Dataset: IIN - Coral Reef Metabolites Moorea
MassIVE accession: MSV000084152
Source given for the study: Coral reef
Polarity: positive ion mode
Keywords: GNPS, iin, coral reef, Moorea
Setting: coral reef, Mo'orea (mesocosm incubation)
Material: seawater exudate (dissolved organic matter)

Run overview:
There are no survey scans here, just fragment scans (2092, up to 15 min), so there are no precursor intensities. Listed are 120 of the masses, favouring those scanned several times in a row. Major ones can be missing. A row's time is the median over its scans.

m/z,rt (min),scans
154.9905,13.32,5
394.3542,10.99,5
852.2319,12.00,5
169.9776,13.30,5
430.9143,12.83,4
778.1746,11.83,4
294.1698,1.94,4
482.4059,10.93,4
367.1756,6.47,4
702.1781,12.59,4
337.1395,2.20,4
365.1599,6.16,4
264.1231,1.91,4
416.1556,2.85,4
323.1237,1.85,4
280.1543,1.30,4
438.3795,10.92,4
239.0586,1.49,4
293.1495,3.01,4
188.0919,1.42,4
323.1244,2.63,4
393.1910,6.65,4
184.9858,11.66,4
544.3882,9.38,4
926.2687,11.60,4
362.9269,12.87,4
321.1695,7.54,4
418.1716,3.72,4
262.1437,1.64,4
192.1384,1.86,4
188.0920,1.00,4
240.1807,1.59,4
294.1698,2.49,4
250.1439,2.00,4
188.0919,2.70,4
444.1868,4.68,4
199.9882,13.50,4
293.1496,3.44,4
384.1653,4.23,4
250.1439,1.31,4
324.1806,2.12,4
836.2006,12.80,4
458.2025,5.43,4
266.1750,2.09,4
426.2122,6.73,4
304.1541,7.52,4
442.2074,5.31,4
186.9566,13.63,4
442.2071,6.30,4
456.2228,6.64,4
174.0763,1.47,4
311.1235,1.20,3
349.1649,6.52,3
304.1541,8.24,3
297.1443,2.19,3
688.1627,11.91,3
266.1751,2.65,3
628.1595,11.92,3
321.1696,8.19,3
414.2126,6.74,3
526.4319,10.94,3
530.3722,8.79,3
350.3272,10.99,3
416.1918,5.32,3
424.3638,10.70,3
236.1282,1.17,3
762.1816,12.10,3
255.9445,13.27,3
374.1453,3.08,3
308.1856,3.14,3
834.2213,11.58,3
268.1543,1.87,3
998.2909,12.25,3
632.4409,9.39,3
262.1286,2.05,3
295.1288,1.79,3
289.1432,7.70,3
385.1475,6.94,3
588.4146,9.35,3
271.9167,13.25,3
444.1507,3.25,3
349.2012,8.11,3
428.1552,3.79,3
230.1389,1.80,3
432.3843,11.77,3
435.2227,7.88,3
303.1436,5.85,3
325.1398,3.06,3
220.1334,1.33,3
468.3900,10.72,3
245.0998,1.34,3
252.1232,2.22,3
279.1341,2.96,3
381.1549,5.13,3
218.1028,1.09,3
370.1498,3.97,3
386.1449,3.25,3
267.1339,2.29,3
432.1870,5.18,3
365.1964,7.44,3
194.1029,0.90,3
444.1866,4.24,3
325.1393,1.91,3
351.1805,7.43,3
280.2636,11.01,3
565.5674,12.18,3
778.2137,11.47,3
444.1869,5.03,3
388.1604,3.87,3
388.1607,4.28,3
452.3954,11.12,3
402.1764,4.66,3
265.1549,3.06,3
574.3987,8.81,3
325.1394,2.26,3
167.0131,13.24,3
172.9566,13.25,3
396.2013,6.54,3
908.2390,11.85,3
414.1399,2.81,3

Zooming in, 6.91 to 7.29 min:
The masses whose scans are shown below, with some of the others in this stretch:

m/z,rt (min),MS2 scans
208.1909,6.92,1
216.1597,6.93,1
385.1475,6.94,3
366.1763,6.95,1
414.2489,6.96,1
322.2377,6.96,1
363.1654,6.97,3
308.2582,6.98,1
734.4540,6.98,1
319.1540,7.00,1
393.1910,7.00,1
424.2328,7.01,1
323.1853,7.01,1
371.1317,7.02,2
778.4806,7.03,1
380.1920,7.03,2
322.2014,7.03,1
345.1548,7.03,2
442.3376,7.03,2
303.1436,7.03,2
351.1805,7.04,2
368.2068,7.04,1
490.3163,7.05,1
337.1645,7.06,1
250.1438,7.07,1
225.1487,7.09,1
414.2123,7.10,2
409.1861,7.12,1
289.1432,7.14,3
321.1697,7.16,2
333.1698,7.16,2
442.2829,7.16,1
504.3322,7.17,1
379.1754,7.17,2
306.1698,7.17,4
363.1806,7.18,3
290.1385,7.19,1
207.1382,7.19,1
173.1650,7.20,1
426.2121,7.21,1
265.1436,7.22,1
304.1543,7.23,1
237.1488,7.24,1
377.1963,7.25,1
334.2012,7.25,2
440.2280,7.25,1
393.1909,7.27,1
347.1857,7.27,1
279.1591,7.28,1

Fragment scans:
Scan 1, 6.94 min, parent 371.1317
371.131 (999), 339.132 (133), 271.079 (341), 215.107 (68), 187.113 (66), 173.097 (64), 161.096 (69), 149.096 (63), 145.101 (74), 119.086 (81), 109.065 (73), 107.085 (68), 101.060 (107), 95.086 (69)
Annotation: C15H24NaO9+; most likely C15H24O9 as [M+Na]+. No structure assigned. Class: Carboxylic acids and derivatives. This scan alone may not settle the call.
Peak assignments: 95.086 = C7H11+ | 101.060 = C5H9O2+ | 107.085 = C8H11+ | 109.065 = C7H9O+ | 119.086 = C9H11+ | 145.101 = C11H13+ | 149.096 = C10H13O+ | 161.096 = C11H13O+ | 173.097 = C12H13O+ | 187.113 = C13H15O+ | 215.107 = C14H15O2+ | 271.079 = C10H16NaO7+ | 371.131 = precursor

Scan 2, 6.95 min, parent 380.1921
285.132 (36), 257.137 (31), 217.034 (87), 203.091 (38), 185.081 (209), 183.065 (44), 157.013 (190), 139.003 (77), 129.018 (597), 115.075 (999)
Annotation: C16H30NO9+; most likely C16H26O9 as [M+NH4]+. No structure assigned.
Peak assignments: 115.075 = C6H11O2+ | 129.018 = C5H5O4+ | 157.013 = C6H5O5+ | 183.065 = C9H11O4+ | 185.081 = C9H13O4+

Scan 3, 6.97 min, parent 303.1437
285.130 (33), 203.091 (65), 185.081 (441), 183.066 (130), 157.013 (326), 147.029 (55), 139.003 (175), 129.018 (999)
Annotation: Ion formula C14H23O7+; adduct and structure open. Class: Carboxylic acids and derivatives.
Peak assignments: 129.018 = C5H5O4+ | 147.029 = C5H7O5+ | 157.013 = C6H5O5+ | 183.066 = C9H11O4+ | 185.081 = C9H13O4+ | 203.091 = C9H15O5+

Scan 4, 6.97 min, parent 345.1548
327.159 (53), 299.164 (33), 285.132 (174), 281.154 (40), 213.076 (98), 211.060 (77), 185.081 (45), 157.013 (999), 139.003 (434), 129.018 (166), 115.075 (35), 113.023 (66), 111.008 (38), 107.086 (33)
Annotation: Elutes with scan 2, and the two masses fit one molecule, C16H26O9, as [M+NH4]+ there and [M+H-H2O]+ here. So this ion is probably C16H25O8+.
Peak assignments: 113.023 = C5H5O3+ | 129.018 = C5H5O4+ | 157.013 = C6H5O5+ | 185.081 = C9H13O4+ | 211.060 = C10H11O5+ | 213.076 = C10H13O5+

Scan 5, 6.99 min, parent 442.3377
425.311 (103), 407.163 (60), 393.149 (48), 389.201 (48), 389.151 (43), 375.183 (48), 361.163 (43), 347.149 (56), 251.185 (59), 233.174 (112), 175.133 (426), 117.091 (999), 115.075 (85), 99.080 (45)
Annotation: [M+NH4]+ of C21H44O8, probably PPG (7), CC(O)COC(C)COC(C)COC(C)COC(C)COC(C)COC(C)CO. Class: Organooxygen compounds.
Structure candidates for C21H44O8 [M+NH4]+, most likely first: 0.72 PPG (7), CC(O)COC(C)COC(C)COC(C)COC(C)COC(C)COC(C)CO | 0.04 CC(O)COCC(C)OCC(C)OCC(C)OCC(C)OCC(C)OCC(C)O | 0.24 not listed
Peak assignments: 99.080 = C6H11O+ | 115.075 = C6H11O2+ | 117.091 = C6H13O2+ | 175.133 = C9H19O3+ | 233.174 = C12H25O4+ | 251.185 = C12H27O5+ | 425.311 = C21H45O8+ loss of NH3

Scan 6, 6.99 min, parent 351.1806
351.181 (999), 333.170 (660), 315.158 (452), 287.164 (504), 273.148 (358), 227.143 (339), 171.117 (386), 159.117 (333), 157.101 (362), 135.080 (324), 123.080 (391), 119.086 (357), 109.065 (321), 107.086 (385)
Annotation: Ion formula C19H27O6+; adduct and structure open.
Peak assignments: 107.086 = C8H11+ | 109.065 = C7H9O+ | 119.086 = C9H11+ | 123.080 = C8H11O+ | 135.080 = C9H11O+ | 157.101 = C12H13+ | 159.117 = C12H15+ | 171.117 = C13H15+ | 227.143 = C16H19O+ | 273.148 = C17H21O3+ loss of C2H6O3 | 287.164 = C18H23O3+ loss of CH2O2 + H2O | 315.158 = C19H23O4+ loss of 2 H2O | 333.170 = C19H25O5+ loss of H2O | 351.181 = precursor

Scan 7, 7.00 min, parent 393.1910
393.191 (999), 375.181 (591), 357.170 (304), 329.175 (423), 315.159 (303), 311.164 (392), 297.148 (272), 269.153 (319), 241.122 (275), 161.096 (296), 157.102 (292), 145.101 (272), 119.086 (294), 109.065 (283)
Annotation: C21H29O7+; most likely C21H28O7 as [M+H]+. No structure assigned.
Peak assignments: 109.065 = C7H9O+ | 119.086 = C9H11+ | 145.101 = C11H13+ | 157.102 = C12H13+ | 161.096 = C11H13O+ | 241.122 = C16H17O2+ | 269.153 = C18H21O2+ | 297.148 = C19H21O3+ | 311.164 = C20H23O3+ | 315.159 = C19H23O4+ loss of C2H6O3 | 329.175 = C20H25O4+ loss of CH2O2 + H2O | 357.170 = C21H25O5+ loss of 2 H2O | 375.181 = C21H27O6+ loss of H2O | 393.191 = precursor

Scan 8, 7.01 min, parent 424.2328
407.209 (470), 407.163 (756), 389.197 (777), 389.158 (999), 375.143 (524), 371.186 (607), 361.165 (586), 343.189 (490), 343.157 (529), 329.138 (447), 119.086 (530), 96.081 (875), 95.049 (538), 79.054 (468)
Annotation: Ion formula C22H34NO7+; adduct and structure open.
Peak assignments: 79.054 = C6H7+ | 95.049 = C6H7O+ | 119.086 = C9H11+ | 329.138 = C19H21O5+ | 361.165 = C20H25O6+ | 371.186 = C22H27O5+ loss of 2 H2O + NH3 | 389.197 = C22H29O6+ loss of H2O + NH3

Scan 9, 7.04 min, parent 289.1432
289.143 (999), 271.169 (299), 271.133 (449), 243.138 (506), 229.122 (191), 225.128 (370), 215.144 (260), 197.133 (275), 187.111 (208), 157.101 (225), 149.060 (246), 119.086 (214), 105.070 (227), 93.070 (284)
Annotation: Ion formula C17H21O4+; adduct and structure open.
Peak assignments: 93.070 = C7H9+ | 105.070 = C8H9+ | 119.086 = C9H11+ | 149.060 = C9H9O2+ | 157.101 = C12H13+ | 187.111 = C13H15O+ | 197.133 = C15H17+ loss of C2H4O4 | 215.144 = C15H19O+ loss of C2H2O3 | 225.128 = C16H17O+ loss of CH2O2 + H2O | 229.122 = C15H17O2+ loss of C2H4O2 | 243.138 = C16H19O2+ loss of CH2O2 | 271.133 = C17H19O3+ loss of H2O | 289.143 = precursor

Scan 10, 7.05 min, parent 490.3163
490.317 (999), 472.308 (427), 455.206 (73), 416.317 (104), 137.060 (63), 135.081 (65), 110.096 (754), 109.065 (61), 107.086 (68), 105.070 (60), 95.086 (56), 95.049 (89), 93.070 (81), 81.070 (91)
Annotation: Ion formula C28H44NO6+; adduct and structure open.
Peak assignments: 81.070 = C6H9+ | 93.070 = C7H9+ | 95.049 = C6H7O+ | 95.086 = C7H11+ | 105.070 = C8H9+ | 107.086 = C8H11+ | 109.065 = C7H9O+ | 110.096 = C7H12N+ | 135.081 = C9H11O+ | 137.060 = C8H9O2+ | 416.317 = C26H42NO3+ loss of C2H2O3 | 472.308 = C28H42NO5+ loss of H2O | 490.317 = precursor

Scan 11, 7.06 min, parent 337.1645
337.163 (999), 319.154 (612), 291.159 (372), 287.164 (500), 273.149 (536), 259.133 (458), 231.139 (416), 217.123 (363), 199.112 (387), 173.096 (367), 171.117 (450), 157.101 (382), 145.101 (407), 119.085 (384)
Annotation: Ion formula C18H25O6+; adduct and structure open.
Peak assignments: 119.085 = C9H11+ | 145.101 = C11H13+ | 157.101 = C12H13+ | 171.117 = C13H15+ | 173.096 = C12H13O+ | 199.112 = C14H15O+ | 217.123 = C14H17O2+ | 231.139 = C15H19O2+ | 259.133 = C16H19O3+ loss of C2H6O3 | 273.149 = C17H21O3+ loss of CH2O2 + H2O | 291.159 = C17H23O4+ loss of CH2O2 | 319.154 = C18H23O5+ loss of H2O | 337.163 = precursor

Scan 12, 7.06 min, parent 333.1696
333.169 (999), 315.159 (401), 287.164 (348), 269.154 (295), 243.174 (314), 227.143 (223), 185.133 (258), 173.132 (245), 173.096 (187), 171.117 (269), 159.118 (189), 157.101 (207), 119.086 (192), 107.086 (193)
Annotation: Ion formula C19H25O5+; adduct and structure open.
Peak assignments: 107.086 = C8H11+ | 119.086 = C9H11+ | 157.101 = C12H13+ | 159.118 = C12H15+ | 171.117 = C13H15+ | 173.096 = C12H13O+ | 173.132 = C13H17+ | 185.133 = C14H17+ | 227.143 = C16H19O+ | 243.174 = C17H23O+ loss of C2H2O4 | 269.154 = C18H21O2+ loss of CH2O2 + H2O | 287.164 = C18H23O3+ loss of CH2O2 | 315.159 = C19H23O4+ loss of H2O | 333.169 = precursor

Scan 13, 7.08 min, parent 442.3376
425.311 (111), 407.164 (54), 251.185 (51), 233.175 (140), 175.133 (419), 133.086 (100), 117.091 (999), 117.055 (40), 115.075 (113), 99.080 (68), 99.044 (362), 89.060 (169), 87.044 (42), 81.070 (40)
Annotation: Tentatively PPG (7), CC(O)COC(C)COC(C)COC(C)COC(C)COC(C)COC(C)CO or a related isomer (C21H44O8, [M+NH4]+).
Structure candidates for C21H44O8 [M+NH4]+, most likely first: 0.08 PPG (7), CC(O)COC(C)COC(C)COC(C)COC(C)COC(C)COC(C)CO | 0.03 OCCCOCCCOCCCOCCCOCCCOCCCOCCCO | 0.89 not listed
Peak assignments: 87.044 = C4H7O2+ | 89.060 = C4H9O2+ | 99.044 = C5H7O2+ | 99.080 = C6H11O+ | 115.075 = C6H11O2+ | 117.055 = C5H9O3+ | 117.091 = C6H13O2+ | 133.086 = C6H13O3+ | 175.133 = C9H19O3+ | 233.175 = C12H25O4+ | 251.185 = C12H27O5+ | 425.311 = C21H45O8+ loss of NH3

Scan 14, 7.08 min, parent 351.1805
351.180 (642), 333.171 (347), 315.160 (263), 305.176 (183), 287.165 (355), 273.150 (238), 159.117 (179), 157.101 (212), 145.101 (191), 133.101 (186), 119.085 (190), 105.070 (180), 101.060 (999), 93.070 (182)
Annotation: Ion formula C19H27O6+; adduct and structure open.
Peak assignments: 93.070 = C7H9+ | 101.060 = C5H9O2+ | 105.070 = C8H9+ | 119.085 = C9H11+ | 133.101 = C10H13+ | 145.101 = C11H13+ | 157.101 = C12H13+ | 159.117 = C12H15+ | 273.150 = C17H21O3+ loss of C2H6O3 | 287.165 = C18H23O3+ loss of CH2O2 + H2O | 305.176 = C18H25O4+ loss of CH2O2 | 315.160 = C19H23O4+ loss of 2 H2O | 333.171 = C19H25O5+ loss of H2O | 351.180 = precursor

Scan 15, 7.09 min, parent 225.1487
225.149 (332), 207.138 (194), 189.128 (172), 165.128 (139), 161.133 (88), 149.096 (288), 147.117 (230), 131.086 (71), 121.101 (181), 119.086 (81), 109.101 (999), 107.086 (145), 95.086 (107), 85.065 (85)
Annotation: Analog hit: 7-methylidene-10-oxo-4-propan-2-ylundec-5-enoic acid | C=C(C=CC(CCC(=O)O)C(C)C)CCC(C)=O | [M+H]+ | delta -28.0313 | -C2H4. Likely C13H20O3, observed as [M+H]+. Treat the relationship as a lead only.
Peak assignments: 85.065 = C5H9O+ | 95.086 = C7H11+ | 107.086 = C8H11+ | 109.101 = C8H13+ | 119.086 = C9H11+ | 121.101 = C9H13+ | 131.086 = C10H11+ | 147.117 = C11H15+ loss of C2H6O3 | 149.096 = C10H13O+ loss of C3H8O2 | 161.133 = C12H17+ loss of CH2O2 + H2O | 165.128 = C11H17O+ loss of C2H4O2 | 189.128 = C13H17O+ loss of 2 H2O | 207.138 = C13H19O2+ loss of H2O | 225.149 = precursor

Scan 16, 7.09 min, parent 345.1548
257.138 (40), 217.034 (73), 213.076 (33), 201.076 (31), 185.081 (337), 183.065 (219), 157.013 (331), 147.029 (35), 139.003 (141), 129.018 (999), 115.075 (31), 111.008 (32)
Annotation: Appears at about the same time as scan 2, and the two masses fit one molecule, C16H26O9, as [M+NH4]+ there and [M+H-H2O]+ here. That would make the ion C16H25O8+.
Peak assignments: 129.018 = C5H5O4+ | 157.013 = C6H5O5+ | 183.065 = C9H11O4+ | 185.081 = C9H13O4+ | 217.034 = C8H9O7+ | 257.138 = C13H21O5+ loss of C3H4O3

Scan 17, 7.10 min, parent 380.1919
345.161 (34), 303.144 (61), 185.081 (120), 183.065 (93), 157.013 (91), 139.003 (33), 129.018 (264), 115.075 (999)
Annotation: C16H30NO9+; most likely C16H26O9 as [M+NH4]+. No structure assigned. Class: Carboxylic acids and derivatives.
Peak assignments: 115.075 = C6H11O2+ | 129.018 = C5H5O4+ | 157.013 = C6H5O5+ | 183.065 = C9H11O4+ | 185.081 = C9H13O4+ | 303.144 = C14H23O7+ loss of C2H7NO2

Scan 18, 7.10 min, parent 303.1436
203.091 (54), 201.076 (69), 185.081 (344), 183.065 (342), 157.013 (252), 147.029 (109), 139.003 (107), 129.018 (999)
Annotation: Ion formula C14H23O7+; adduct and structure open. Class: Carboxylic acids and derivatives.
Peak assignments: 129.018 = C5H5O4+ | 147.029 = C5H7O5+ | 157.013 = C6H5O5+ | 183.065 = C9H11O4+ | 185.081 = C9H13O4+ | 201.076 = C9H13O5+ | 203.091 = C9H15O5+

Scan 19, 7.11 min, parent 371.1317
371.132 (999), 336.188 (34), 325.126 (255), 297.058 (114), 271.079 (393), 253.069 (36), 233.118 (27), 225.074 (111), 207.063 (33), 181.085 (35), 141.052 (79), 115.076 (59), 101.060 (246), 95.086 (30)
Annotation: C15H24NaO9+; most likely C15H24O9 as [M+Na]+. No structure assigned. Class: Carboxylic acids and derivatives.
Peak assignments: 95.086 = C7H11+ | 101.060 = C5H9O2+ | 115.076 = C6H11O2+ | 141.052 = C5H10NaO3+ | 181.085 = C10H13O3+ | 207.063 = C9H12NaO4+ | 225.074 = C9H14NaO5+ | 233.118 = C14H17O3+ | 253.069 = C10H14NaO6+ | 271.079 = C10H16NaO7+ | 297.058 = C11H14NaO8+ loss of C4H10O | 325.126 = C14H22NaO7+ loss of CH2O2 | 371.132 = precursor

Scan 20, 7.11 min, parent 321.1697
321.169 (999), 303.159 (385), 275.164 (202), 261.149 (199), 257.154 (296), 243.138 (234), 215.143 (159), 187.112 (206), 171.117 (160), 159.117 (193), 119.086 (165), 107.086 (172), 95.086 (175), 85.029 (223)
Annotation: C18H25O5+; most likely C18H24O5 as [M+H]+. No structure assigned.
Peak assignments: 85.029 = C4H5O2+ | 95.086 = C7H11+ | 107.086 = C8H11+ | 119.086 = C9H11+ | 159.117 = C12H15+ | 171.117 = C13H15+ | 187.112 = C13H15O+ | 215.143 = C15H19O+ | 243.138 = C16H19O2+ loss of C2H6O3 | 257.154 = C17H21O2+ loss of CH2O2 + H2O | 261.149 = C16H21O3+ loss of C2H4O2 | 275.164 = C17H23O3+ loss of CH2O2 | 303.159 = C18H23O4+ loss of H2O | 321.169 = precursor

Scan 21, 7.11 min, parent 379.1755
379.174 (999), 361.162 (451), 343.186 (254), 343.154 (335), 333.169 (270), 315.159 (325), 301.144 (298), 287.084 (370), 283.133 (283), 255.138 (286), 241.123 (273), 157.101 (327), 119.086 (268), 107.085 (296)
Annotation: C20H27O7+; most likely C20H26O7 as [M+H]+. No structure assigned.
Structure candidates for C20H26O7 [M+H]+, most likely first: 0.15 Chaparrinone, CC1=CC(=O)C(O)C2(C)C1CC1OC(=O)CC3C(C)C(O)C4(O)OCC13C42 | 0.09 COC1=C(CO)C2CC(=O)OC3CC4CCC(O)C(=O)C4(C)C(C1=O)C32C | 0.03 CC1CC2OC(=O)C3(C)C(=O)CCC(C)(C23)C12CC(=O)C1(COC(O)C1)O2 | 0.73 not listed
Peak assignments: 107.085 = C8H11+ | 119.086 = C9H11+ | 157.101 = C12H13+ | 241.123 = C16H17O2+ | 255.138 = C17H19O2+ | 283.133 = C18H19O3+ | 301.144 = C18H21O4+ loss of C2H6O3 | 315.159 = C19H23O4+ loss of CH2O2 + H2O | 333.169 = C19H25O5+ loss of CH2O2 | 343.154 = C20H23O5+ loss of 2 H2O | 379.174 = precursor

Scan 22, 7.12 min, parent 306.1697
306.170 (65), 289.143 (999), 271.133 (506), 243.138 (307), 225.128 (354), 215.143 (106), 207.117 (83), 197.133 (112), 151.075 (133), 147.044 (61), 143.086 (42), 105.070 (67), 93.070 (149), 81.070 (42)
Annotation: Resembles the [M+NH4]+ spectrum of 11a-Hydroxy-4,4,9-trimethyl-9-vinyl-1,2,3,4,9,10,11,11a-octahydrodibenzo[c,e]oxepine-5,7-dione (C=CC1(C)C=C2C(=O)OC(=O)C3=C(CCCC3(C)C)C2(O)CC1, m/z 334.2013); the precursor differs by -C2H4. So [M+NH4]+ of C17H20O4. The link is tentative.
Peak assignments: 93.070 = C7H9+ | 105.070 = C8H9+ | 143.086 = C11H11+ | 197.133 = C15H17+ | 207.117 = C16H15+ | 225.128 = C16H17O+ | 243.138 = C16H19O2+ loss of CH5NO2 | 271.133 = C17H19O3+ loss of H2O + NH3 | 289.143 = C17H21O4+ loss of NH3 | 306.170 = precursor

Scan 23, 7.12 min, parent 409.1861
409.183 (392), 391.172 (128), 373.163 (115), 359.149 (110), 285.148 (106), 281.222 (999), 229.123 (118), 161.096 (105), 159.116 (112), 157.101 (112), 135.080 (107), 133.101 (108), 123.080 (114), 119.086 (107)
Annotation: Tentative composition C21H29O8+.

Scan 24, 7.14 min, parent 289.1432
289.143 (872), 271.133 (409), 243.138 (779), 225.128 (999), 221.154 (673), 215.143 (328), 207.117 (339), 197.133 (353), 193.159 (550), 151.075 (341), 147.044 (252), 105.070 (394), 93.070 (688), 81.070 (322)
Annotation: Ion formula C17H21O4+; adduct and structure open.
Peak assignments: 81.070 = C6H9+ | 93.070 = C7H9+ | 105.070 = C8H9+ | 147.044 = C9H7O2+ | 151.075 = C9H11O2+ | 197.133 = C15H17+ loss of C2H4O4 | 207.117 = C16H15+ | 215.143 = C15H19O+ loss of C2H2O3 | 225.128 = C16H17O+ loss of CH2O2 + H2O | 243.138 = C16H19O2+ loss of CH2O2 | 271.133 = C17H19O3+ loss of H2O | 289.143 = precursor

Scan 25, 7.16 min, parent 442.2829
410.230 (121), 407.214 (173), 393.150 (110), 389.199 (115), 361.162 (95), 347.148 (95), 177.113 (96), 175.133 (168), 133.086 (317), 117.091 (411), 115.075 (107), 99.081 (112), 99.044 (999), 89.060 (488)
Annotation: Fragments with one fitting formula: 133.086 C6H13O3+, 117.091 C6H13O2+, 115.075 C6H11O2+, 99.081 C6H11O+, 99.044 C5H7O2+, 89.060 C4H9O2+. No formula scored well. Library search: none.

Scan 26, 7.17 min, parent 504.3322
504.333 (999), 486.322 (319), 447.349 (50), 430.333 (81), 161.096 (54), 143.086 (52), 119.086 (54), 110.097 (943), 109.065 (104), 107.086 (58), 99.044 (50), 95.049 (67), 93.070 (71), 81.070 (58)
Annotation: Ion formula C29H46NO6+; adduct and structure open.
Peak assignments: 81.070 = C6H9+ | 93.070 = C7H9+ | 95.049 = C6H7O+ | 99.044 = C5H7O2+ | 107.086 = C8H11+ | 109.065 = C7H9O+ | 110.097 = C7H12N+ | 119.086 = C9H11+ | 143.086 = C11H11+ | 161.096 = C11H13O+ | 430.333 = C27H44NO3+ loss of C2H2O3 | 486.322 = C29H44NO5+ loss of H2O | 504.333 = precursor

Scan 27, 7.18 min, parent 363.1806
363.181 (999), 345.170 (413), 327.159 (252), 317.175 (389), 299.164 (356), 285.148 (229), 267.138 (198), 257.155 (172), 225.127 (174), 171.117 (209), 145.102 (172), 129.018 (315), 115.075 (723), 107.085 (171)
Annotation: Ion formula C20H27O6+; adduct and structure open.
Peak assignments: 107.085 = C8H11+ | 115.075 = C6H11O2+ | 129.018 = C5H5O4+ | 145.102 = C11H13+ | 171.117 = C13H15+ | 225.127 = C16H17O+ | 257.155 = C17H21O2+ | 267.138 = C18H19O2+ | 285.148 = C18H21O3+ loss of C2H6O3 | 299.164 = C19H23O3+ loss of CH2O2 + H2O | 317.175 = C19H25O4+ loss of CH2O2 | 327.159 = C20H23O4+ loss of 2 H2O | 345.170 = C20H25O5+ loss of H2O | 363.181 = precursor

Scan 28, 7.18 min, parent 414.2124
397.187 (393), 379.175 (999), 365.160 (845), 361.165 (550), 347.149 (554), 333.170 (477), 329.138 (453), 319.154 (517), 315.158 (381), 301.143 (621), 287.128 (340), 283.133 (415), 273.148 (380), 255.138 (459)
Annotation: C20H32NO8+; most likely C20H28O8 as [M+NH4]+. No structure assigned.
Peak assignments: 255.138 = C17H19O2+ | 273.148 = C17H21O3+ | 283.133 = C18H19O3+ | 287.128 = C17H19O4+ | 301.143 = C18H21O4+ | 315.158 = C19H23O4+ | 319.154 = C18H23O5+ | 329.138 = C19H21O5+ | 333.170 = C19H25O5+ | 347.149 = C19H23O6+ | 361.165 = C20H25O6+ loss of 2 H2O + NH3 | 365.160 = C19H25O7+ | 379.175 = C20H27O7+ loss of H2O + NH3 | 397.187 = C20H29O8+ loss of NH3

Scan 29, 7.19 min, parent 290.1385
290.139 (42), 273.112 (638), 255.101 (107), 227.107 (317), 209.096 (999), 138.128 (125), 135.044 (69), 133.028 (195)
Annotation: Ion formula C16H20NO4+; adduct and structure open.
Peak assignments: 133.028 = C8H5O2+ | 135.044 = C8H7O2+ | 209.096 = C15H13O+ | 227.107 = C15H15O2+ loss of CH5NO2 | 255.101 = C16H15O3+ loss of H2O + NH3 | 273.112 = C16H17O4+ loss of NH3 | 290.139 = precursor

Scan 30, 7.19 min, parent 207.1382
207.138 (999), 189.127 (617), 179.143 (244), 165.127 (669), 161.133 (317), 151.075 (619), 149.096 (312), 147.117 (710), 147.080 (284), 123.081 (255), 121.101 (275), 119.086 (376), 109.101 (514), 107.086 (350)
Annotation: Ion formula C13H19O2+; adduct and structure open.
Peak assignments: 107.086 = C8H11+ | 109.101 = C8H13+ loss of C5H6O2 | 119.086 = C9H11+ loss of C4H8O2 | 121.101 = C9H13+ loss of C4H6O2 | 123.081 = C8H11O+ loss of C5H8O | 147.080 = C10H11O+ loss of C3H8O | 147.117 = C11H15+ loss of C2H4O2 | 149.096 = C10H13O+ loss of C3H6O | 151.075 = C9H11O2+ loss of C4H8 | 161.133 = C12H17+ loss of CH2O2 | 165.127 = C11H17O+ loss of C2H2O | 179.143 = C12H19O+ loss of CO | 189.127 = C13H17O+ loss of H2O | 207.138 = precursor

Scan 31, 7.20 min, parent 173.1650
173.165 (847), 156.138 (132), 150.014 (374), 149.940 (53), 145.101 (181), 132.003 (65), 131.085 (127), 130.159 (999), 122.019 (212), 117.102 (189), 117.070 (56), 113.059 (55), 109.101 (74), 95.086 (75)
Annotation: C9H21N2O+; most likely C9H20N2O as [M+H]+. No structure assigned. Class: Organic carbonic acids and derivatives.
Structure candidates for C9H20N2O [M+H]+, most likely first: 0.37 1,1-dibutylurea, CCCCN(CCCC)C(N)=O | 0.63 not listed
Peak assignments: 95.086 = C7H11+ | 109.101 = C8H13+ | 117.102 = C5H13N2O+ loss of C4H8 | 130.159 = C8H20N+ loss of HNCO | 156.138 = C9H18NO+ loss of NH3 | 173.165 = precursor

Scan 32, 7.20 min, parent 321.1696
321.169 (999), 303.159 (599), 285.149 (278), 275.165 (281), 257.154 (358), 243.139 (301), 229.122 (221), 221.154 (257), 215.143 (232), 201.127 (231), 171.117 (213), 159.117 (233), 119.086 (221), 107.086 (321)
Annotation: C18H25O5+; most likely C18H24O5 as [M+H]+. No structure assigned.
Peak assignments: 107.086 = C8H11+ | 119.086 = C9H11+ | 159.117 = C12H15+ | 171.117 = C13H15+ | 201.127 = C14H17O+ | 215.143 = C15H19O+ | 221.154 = C14H21O2+ | 229.122 = C15H17O2+ loss of C3H8O3 | 243.139 = C16H19O2+ loss of C2H6O3 | 257.154 = C17H21O2+ loss of CH2O2 + H2O | 275.165 = C17H23O3+ loss of CH2O2 | 285.149 = C18H21O3+ loss of 2 H2O | 303.159 = C18H23O4+ loss of H2O | 321.169 = precursor

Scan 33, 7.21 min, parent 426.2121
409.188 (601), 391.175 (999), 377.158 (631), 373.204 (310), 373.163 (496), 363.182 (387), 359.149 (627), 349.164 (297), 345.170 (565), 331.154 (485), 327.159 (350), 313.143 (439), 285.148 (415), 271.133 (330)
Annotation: C21H32NO8+; most likely C21H28O8 as [M+NH4]+. No structure assigned.
Peak assignments: 285.148 = C18H21O3+ | 313.143 = C19H21O4+ | 327.159 = C20H23O4+ | 331.154 = C19H23O5+ | 345.170 = C20H25O5+ | 349.164 = C19H25O6+ loss of C2H7NO2 | 359.149 = C20H23O6+ | 363.182 = C20H27O6+ loss of CH5NO2 | 377.158 = C20H25O7+ | 391.175 = C21H27O7+ loss of H2O + NH3 | 409.188 = C21H29O8+ loss of NH3

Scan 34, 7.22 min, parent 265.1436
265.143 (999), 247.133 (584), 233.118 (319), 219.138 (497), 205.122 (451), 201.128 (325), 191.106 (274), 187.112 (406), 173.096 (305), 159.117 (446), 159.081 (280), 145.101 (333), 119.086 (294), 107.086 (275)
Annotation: Ion formula C15H21O4+; adduct and structure open.
Peak assignments: 107.086 = C8H11+ | 119.086 = C9H11+ | 145.101 = C11H13+ | 159.081 = C11H11O+ | 159.117 = C12H15+ | 173.096 = C12H13O+ loss of C3H8O3 | 187.112 = C13H15O+ loss of C2H6O3 | 191.106 = C12H15O2+ loss of C3H6O2 | 201.128 = C14H17O+ loss of CH2O2 + H2O | 205.122 = C13H17O2+ loss of C2H4O2 | 219.138 = C14H19O2+ loss of CH2O2 | 233.118 = C14H17O3+ loss of CH4O | 247.133 = C15H19O3+ loss of H2O | 265.143 = precursor

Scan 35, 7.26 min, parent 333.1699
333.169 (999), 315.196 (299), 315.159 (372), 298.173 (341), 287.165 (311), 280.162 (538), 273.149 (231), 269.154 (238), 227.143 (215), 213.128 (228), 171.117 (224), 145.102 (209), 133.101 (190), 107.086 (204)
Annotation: Ion formula C19H25O5+; adduct and structure open.
Peak assignments: 107.086 = C8H11+ | 133.101 = C10H13+ | 145.102 = C11H13+ | 171.117 = C13H15+ | 213.128 = C15H17O+ | 227.143 = C16H19O+ | 269.154 = C18H21O2+ loss of CH2O2 + H2O | 273.149 = C17H21O3+ loss of C2H4O2 | 287.165 = C18H23O3+ loss of CH2O2 | 315.159 = C19H23O4+ loss of H2O | 333.169 = precursor

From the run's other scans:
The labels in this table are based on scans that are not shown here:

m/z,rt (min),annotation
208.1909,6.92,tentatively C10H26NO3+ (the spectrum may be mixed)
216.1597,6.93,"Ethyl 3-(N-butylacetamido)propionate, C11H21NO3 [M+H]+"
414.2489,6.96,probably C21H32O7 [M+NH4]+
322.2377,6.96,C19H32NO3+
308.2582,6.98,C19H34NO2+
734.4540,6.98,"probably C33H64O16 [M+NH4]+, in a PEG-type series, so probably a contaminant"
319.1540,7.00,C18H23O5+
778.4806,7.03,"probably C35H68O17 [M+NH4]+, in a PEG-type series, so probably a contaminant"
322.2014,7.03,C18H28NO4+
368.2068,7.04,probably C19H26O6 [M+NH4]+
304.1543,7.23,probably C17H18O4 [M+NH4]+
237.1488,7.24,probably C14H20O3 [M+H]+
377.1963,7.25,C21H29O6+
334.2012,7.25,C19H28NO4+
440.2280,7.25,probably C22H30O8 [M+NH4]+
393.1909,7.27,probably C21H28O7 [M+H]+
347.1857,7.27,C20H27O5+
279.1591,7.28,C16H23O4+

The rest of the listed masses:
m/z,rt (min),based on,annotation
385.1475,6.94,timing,probably [M+Na]+ of the molecule that gives 380.1920 (C16H26O9)
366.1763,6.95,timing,probably [M+NH4]+ of the molecule that gives 371.1317 (C15H24O9)
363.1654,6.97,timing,probably [M+H]+ of the molecule that gives 380.1920 (C16H26O9)
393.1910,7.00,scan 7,probably C21H28O7 [M+H]+
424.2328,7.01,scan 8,C22H34NO7+
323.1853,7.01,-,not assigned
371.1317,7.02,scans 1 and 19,probably C15H24O9 [M+Na]+
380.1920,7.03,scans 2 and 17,probably C16H26O9 [M+NH4]+
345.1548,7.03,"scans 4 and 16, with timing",probably [M+H-H2O]+ of the molecule that gives 380.1920 (C16H26O9)
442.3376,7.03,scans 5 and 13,"likely PPG (7), C21H44O8 [M+NH4]+, usually a lab contaminant"
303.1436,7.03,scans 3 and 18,C14H23O7+
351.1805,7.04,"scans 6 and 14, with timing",probably [M+H]+ of the molecule that gives 368.2068 (C19H26O6)
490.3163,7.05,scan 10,C28H44NO6+
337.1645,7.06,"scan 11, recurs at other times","C18H25O6+ (perhaps background, or a peak's tail)"
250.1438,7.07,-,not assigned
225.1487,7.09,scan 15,probably C13H20O3 [M+H]+
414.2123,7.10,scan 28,probably C20H28O8 [M+NH4]+
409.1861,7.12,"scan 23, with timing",probably [M+H]+ of the molecule that gives 426.2121 (C21H28O8)
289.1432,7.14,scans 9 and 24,C17H21O4+
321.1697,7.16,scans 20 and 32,probably C18H24O5 [M+H]+
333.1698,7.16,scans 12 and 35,C19H25O5+
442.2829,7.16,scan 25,not assigned
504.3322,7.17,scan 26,C29H46NO6+
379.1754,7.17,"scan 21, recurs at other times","probably C20H26O7 [M+H]+ (perhaps background, or a peak's tail)"
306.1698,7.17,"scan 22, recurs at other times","probably C17H20O4 [M+NH4]+ (perhaps background, or a peak's tail)"
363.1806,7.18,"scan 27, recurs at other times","C20H27O6+ (perhaps background, or a peak's tail)"
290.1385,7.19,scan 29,C16H20NO4+
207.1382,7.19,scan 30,C13H19O2+
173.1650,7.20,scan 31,probably C9H20N2O [M+H]+
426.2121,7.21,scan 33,probably C21H28O8 [M+NH4]+
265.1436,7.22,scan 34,C15H21O4+

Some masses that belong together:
- At 7.02 min, 2 masses probably come from one molecule, C15H24O9: 371.1317 [M+Na]+ and 366.1763 [M+NH4]+.
- At 7.03 min, 4 masses probably come from one molecule, C16H26O9: 380.1920 [M+NH4]+, 363.1654 [M+H]+, 385.1475 [M+Na]+ and 345.1548 [M+H-H2O]+.
- At 7.04 min, 2 masses probably come from one molecule, C19H26O6: 368.2068 [M+NH4]+ and 351.1805 [M+H]+.
- At 7.21 min, 2 masses probably come from one molecule, C21H28O8: 426.2121 [M+NH4]+ and 409.1861 [M+H]+.